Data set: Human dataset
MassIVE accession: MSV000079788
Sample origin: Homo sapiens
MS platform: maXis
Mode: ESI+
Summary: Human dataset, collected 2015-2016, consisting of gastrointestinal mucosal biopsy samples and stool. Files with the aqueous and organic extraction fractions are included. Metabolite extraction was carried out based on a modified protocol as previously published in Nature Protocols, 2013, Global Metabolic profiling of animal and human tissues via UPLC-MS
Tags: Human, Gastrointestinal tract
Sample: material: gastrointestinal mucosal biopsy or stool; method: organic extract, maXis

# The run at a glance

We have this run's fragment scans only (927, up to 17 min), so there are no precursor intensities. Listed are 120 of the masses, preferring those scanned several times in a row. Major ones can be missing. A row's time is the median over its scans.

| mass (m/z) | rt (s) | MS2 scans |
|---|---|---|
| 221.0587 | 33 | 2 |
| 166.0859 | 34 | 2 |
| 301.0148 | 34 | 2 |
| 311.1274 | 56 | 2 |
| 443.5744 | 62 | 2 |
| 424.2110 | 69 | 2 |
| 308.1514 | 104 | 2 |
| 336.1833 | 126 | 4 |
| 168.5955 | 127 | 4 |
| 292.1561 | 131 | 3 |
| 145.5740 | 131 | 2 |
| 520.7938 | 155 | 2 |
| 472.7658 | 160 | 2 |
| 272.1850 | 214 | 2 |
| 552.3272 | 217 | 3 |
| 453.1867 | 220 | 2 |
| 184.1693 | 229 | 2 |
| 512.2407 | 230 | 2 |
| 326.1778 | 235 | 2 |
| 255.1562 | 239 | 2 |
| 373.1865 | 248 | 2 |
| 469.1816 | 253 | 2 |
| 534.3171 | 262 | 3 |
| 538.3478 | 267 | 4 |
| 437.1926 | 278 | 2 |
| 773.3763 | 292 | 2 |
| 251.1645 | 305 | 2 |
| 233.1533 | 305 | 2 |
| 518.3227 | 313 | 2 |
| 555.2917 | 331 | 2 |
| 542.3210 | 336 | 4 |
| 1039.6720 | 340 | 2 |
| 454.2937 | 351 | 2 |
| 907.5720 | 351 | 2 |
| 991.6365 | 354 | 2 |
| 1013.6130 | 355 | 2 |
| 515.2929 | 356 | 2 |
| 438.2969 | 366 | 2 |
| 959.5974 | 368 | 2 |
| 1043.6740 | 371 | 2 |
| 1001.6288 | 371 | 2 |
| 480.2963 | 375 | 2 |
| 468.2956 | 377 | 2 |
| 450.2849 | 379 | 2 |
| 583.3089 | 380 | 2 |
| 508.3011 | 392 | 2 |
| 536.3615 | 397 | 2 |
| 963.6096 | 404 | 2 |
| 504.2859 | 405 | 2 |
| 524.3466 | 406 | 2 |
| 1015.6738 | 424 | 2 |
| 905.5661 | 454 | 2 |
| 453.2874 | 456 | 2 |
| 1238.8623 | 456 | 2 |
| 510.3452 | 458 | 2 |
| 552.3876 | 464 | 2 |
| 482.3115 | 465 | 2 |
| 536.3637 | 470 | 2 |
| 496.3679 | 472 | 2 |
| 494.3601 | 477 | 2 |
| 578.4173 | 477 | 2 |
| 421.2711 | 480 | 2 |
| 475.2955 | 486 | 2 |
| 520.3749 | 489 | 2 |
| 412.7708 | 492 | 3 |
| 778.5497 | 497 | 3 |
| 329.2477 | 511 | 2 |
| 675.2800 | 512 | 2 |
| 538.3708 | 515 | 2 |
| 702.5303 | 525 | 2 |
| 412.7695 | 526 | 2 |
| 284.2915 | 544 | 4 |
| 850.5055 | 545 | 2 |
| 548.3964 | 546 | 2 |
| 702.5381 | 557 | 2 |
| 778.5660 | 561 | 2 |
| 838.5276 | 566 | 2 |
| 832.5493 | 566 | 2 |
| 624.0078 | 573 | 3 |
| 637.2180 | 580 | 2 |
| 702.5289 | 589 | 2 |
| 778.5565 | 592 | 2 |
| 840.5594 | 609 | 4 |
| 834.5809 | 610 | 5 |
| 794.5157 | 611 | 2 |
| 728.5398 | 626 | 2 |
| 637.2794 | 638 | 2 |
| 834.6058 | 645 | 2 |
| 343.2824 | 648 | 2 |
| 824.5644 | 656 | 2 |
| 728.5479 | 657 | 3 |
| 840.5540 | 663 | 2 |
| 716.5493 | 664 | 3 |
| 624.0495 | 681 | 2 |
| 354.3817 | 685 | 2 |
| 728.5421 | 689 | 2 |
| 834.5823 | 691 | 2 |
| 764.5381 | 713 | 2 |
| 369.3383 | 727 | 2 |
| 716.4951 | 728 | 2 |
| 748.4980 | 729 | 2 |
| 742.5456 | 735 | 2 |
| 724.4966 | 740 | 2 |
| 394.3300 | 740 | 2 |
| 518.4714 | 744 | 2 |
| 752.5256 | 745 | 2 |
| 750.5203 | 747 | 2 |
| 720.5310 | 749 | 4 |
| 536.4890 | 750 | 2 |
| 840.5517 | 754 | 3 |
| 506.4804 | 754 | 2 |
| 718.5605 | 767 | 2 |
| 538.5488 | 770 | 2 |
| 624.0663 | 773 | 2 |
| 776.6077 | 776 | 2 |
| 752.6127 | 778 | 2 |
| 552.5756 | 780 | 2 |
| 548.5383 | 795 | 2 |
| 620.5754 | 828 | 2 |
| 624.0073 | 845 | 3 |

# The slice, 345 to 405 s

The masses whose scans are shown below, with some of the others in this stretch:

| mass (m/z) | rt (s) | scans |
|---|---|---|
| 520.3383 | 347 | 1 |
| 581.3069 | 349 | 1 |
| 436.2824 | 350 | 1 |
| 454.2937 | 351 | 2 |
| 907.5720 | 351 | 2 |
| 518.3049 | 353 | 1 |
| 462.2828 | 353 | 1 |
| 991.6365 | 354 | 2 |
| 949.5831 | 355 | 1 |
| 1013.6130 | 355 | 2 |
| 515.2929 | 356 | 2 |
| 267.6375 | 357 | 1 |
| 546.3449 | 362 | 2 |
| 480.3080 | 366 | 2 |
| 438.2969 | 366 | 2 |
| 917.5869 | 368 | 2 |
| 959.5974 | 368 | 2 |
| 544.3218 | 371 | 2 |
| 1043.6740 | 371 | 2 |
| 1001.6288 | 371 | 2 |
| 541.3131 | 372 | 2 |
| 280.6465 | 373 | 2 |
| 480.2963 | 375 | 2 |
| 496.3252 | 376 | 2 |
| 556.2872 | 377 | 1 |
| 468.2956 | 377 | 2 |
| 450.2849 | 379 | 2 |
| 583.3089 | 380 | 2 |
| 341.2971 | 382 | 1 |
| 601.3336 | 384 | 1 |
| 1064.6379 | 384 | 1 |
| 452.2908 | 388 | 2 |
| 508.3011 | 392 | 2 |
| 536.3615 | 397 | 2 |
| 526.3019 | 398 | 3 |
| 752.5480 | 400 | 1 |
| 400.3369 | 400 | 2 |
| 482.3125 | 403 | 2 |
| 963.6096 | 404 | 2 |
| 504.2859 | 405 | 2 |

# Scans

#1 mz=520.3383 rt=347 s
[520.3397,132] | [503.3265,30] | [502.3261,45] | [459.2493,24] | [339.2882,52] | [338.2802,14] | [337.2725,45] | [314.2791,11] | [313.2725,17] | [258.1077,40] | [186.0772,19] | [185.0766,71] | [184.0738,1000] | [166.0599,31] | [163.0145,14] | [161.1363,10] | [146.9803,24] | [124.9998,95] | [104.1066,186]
C26H51NO7P+; most likely C26H50NO7P as [M+H]+. No structure assigned. Estimated probability 0.98. Likely class: Glycerophospholipids.
Annotated peaks: 104.1066: C5H14NO+; 124.9998: C2H6O4P+; 337.2725: C21H37O3+; 339.2882: C21H39O3+; 502.3261: C26H49NO6P+; 520.3397: C26H51NO7P+ precursor

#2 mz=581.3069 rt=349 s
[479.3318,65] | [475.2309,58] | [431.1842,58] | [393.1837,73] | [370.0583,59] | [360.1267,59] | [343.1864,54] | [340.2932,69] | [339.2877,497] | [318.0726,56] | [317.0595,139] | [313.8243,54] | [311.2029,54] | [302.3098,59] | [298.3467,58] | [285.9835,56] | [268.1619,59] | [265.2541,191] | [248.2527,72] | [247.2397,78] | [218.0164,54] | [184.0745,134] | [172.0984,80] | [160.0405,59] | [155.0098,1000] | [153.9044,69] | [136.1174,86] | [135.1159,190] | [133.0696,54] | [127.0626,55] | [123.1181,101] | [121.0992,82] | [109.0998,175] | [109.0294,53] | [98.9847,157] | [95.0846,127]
Ion formula probably C27H50O11P+. Estimated probability 0.76. Likely class: Glycerophospholipids.
Annotated peaks: 95.0846: C7H11+; 109.0998: C8H13+; 135.1159: C10H15+; 155.0098: C3H8O5P+; 247.2397: C18H31+; 339.2877: C21H39O3+; 343.1864: C14H32O7P+; 475.2309: C19H40O11P+

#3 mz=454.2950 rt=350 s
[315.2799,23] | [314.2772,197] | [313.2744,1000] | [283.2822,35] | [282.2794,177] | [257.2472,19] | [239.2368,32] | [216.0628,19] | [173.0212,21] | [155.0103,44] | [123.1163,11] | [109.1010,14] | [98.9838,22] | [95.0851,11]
The ion is C21H45NO7P+.

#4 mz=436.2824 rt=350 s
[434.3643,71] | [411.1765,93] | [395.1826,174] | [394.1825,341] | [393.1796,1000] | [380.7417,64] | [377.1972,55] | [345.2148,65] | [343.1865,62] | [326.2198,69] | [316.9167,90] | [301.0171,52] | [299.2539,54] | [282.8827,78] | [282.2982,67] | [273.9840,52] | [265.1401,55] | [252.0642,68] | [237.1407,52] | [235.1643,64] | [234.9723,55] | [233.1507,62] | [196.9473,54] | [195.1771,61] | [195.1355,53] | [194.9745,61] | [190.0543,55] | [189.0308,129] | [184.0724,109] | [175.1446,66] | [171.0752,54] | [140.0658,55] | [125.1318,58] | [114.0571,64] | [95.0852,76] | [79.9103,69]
Fragments with one fitting formula: 171.0752 C7H11N2O3+, 125.1318 C9H17+, 95.0852 C7H11+.

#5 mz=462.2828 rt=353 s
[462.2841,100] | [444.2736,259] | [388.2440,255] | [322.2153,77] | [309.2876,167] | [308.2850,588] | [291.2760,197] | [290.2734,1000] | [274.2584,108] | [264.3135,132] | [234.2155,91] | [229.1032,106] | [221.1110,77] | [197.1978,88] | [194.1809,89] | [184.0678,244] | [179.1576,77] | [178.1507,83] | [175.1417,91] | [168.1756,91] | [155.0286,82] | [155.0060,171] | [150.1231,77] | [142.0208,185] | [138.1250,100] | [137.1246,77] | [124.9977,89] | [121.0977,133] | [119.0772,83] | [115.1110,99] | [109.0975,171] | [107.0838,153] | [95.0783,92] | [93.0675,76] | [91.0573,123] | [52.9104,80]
Fragments with one fitting formula: 150.1231 C5H16N3O2+.

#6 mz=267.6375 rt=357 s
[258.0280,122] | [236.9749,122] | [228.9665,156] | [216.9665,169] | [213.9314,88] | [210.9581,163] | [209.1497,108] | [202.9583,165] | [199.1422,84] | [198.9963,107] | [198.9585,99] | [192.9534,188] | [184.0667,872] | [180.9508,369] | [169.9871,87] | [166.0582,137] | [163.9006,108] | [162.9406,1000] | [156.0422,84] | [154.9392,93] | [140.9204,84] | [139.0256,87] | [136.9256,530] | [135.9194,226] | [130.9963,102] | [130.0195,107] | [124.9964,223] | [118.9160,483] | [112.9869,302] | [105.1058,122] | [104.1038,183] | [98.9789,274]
Likely inorganic or metal-containing ion. Estimated probability 0.65.

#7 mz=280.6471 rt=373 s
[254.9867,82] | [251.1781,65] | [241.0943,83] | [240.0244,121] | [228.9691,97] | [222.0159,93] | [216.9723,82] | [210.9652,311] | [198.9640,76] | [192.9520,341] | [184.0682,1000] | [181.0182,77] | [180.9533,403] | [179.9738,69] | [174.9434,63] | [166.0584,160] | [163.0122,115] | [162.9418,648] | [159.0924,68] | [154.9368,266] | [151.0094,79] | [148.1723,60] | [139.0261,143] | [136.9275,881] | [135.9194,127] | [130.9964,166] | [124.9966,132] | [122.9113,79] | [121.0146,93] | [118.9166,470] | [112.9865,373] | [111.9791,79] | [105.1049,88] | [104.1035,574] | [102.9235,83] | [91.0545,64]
Likely inorganic or metal-containing ion. Estimated probability 0.80.

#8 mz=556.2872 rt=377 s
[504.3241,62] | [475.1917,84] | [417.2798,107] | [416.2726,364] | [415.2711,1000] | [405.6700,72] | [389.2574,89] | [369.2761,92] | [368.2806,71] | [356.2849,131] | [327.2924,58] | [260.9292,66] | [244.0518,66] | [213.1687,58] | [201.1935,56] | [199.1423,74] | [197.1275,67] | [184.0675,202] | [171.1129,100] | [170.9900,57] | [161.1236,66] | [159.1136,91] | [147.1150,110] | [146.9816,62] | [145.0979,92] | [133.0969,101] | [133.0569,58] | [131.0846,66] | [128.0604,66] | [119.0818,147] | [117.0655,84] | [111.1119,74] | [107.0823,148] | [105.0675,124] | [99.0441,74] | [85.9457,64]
Fragments with one fitting formula: 131.0846 C10H11+, 99.0441 C5H7O2+.

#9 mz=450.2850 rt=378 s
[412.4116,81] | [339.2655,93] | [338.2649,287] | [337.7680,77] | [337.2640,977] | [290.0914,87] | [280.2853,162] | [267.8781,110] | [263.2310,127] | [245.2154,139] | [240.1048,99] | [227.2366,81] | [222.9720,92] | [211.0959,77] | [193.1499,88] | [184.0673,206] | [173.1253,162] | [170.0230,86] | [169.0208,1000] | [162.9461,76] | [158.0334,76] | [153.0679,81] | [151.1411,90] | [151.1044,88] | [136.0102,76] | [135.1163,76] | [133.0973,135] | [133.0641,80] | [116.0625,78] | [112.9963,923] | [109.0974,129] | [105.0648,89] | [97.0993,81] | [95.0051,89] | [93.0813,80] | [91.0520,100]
Fragments with one fitting formula: 135.1163 C10H15+, 105.0648 C3H9N2O2+.

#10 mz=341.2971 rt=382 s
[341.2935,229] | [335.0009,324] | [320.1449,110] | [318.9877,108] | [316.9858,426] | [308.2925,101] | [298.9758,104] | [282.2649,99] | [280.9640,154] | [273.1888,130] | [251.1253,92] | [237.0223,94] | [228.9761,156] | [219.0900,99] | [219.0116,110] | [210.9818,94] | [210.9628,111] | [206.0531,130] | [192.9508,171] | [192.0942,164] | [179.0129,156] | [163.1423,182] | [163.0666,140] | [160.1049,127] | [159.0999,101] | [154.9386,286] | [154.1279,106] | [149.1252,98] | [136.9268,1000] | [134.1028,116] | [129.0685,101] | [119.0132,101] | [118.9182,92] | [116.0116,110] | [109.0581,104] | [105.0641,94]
Fragments with one fitting formula: 129.0685 C10H9+.

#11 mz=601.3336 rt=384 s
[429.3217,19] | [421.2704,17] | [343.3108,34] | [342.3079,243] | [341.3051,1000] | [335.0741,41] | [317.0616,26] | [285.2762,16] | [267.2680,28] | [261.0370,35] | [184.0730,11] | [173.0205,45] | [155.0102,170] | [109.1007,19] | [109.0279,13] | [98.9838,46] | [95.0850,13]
Probably LPI 18:0, C27H53O12P, as [M+H]+. Estimated probability 0.78.
Annotated peaks: 98.9838: H4O4P+; 155.0102: C3H8O5P+; 173.0205: C3H10O6P+; 335.0741: C9H20O11P+; 341.3051: C21H41O3+

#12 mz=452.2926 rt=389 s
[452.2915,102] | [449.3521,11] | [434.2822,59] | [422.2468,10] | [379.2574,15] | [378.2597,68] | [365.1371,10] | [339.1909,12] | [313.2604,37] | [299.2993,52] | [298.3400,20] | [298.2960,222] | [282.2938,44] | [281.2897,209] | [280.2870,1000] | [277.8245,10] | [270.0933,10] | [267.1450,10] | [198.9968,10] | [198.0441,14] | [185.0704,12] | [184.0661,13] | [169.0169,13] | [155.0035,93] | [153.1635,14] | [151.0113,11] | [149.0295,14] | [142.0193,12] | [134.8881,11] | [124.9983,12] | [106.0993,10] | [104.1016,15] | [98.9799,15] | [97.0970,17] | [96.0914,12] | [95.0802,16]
Ranked ion formulas (unconfirmed): C24H42N3O3S+ 0.20.

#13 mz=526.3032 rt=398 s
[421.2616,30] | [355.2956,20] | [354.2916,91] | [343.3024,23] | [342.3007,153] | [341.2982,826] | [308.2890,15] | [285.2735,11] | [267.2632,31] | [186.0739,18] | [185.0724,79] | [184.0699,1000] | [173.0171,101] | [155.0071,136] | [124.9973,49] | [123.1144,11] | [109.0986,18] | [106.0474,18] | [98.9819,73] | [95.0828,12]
Ion formula probably C24H47NO9P+. The selected precursor is its M+2 isotope peak.

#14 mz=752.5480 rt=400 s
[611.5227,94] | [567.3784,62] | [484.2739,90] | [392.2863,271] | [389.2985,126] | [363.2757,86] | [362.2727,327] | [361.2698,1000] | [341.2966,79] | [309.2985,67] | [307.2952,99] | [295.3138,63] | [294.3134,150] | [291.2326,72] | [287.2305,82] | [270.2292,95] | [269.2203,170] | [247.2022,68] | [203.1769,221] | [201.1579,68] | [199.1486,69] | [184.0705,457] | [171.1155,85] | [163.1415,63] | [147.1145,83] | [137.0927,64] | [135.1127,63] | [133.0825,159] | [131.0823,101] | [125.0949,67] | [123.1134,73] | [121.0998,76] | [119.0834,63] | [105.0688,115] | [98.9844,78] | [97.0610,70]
Fragments with one fitting formula: 171.1155 C13H15+, 121.0998 C9H13+, 105.0688 C8H9+.

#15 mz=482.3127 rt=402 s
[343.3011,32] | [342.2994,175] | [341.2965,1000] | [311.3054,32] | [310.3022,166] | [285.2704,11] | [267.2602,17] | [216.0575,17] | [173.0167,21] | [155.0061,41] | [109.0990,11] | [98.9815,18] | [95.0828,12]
Ion formula probably C23H47NO7P+. The selected precursor is its M+2 isotope peak. Estimated probability 0.53.

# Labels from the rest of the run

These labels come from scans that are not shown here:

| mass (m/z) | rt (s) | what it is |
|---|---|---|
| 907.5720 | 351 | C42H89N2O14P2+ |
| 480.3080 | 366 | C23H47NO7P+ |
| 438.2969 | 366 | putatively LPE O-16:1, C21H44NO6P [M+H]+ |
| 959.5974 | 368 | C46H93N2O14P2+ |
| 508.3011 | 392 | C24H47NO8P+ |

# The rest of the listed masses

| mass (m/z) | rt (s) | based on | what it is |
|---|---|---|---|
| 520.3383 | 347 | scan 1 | probably C26H50NO7P [M+H]+ |
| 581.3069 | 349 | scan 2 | tentatively C27H50O11P+ |
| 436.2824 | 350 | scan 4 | unlabelled |
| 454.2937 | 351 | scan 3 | probably C21H45NO7P+ |
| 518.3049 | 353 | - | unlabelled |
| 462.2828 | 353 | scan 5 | unlabelled |
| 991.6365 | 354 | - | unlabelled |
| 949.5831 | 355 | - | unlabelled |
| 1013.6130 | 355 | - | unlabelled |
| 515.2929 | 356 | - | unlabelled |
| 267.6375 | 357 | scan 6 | probably an inorganic or metal-containing ion |
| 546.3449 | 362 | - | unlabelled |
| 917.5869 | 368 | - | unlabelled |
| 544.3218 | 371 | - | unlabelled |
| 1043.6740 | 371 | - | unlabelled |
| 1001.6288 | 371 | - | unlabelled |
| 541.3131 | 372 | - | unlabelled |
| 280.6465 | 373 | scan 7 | probably an inorganic or metal-containing ion |
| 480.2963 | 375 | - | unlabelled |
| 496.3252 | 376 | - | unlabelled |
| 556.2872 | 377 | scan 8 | unlabelled |
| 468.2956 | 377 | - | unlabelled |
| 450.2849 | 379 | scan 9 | unlabelled |
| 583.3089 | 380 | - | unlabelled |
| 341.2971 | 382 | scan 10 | unlabelled |
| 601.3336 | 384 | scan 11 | likely LPI 18:0, C27H53O12P [M+H]+ |
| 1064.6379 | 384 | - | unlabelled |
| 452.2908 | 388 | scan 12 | unlabelled |
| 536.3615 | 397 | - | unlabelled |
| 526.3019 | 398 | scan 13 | perhaps an isotope peak of C24H47NO9P+ |
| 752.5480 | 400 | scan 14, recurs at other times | unlabelled (perhaps background, or a peak's tail) |
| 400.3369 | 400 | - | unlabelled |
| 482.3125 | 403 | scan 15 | perhaps an isotope peak of C23H47NO7P+ |
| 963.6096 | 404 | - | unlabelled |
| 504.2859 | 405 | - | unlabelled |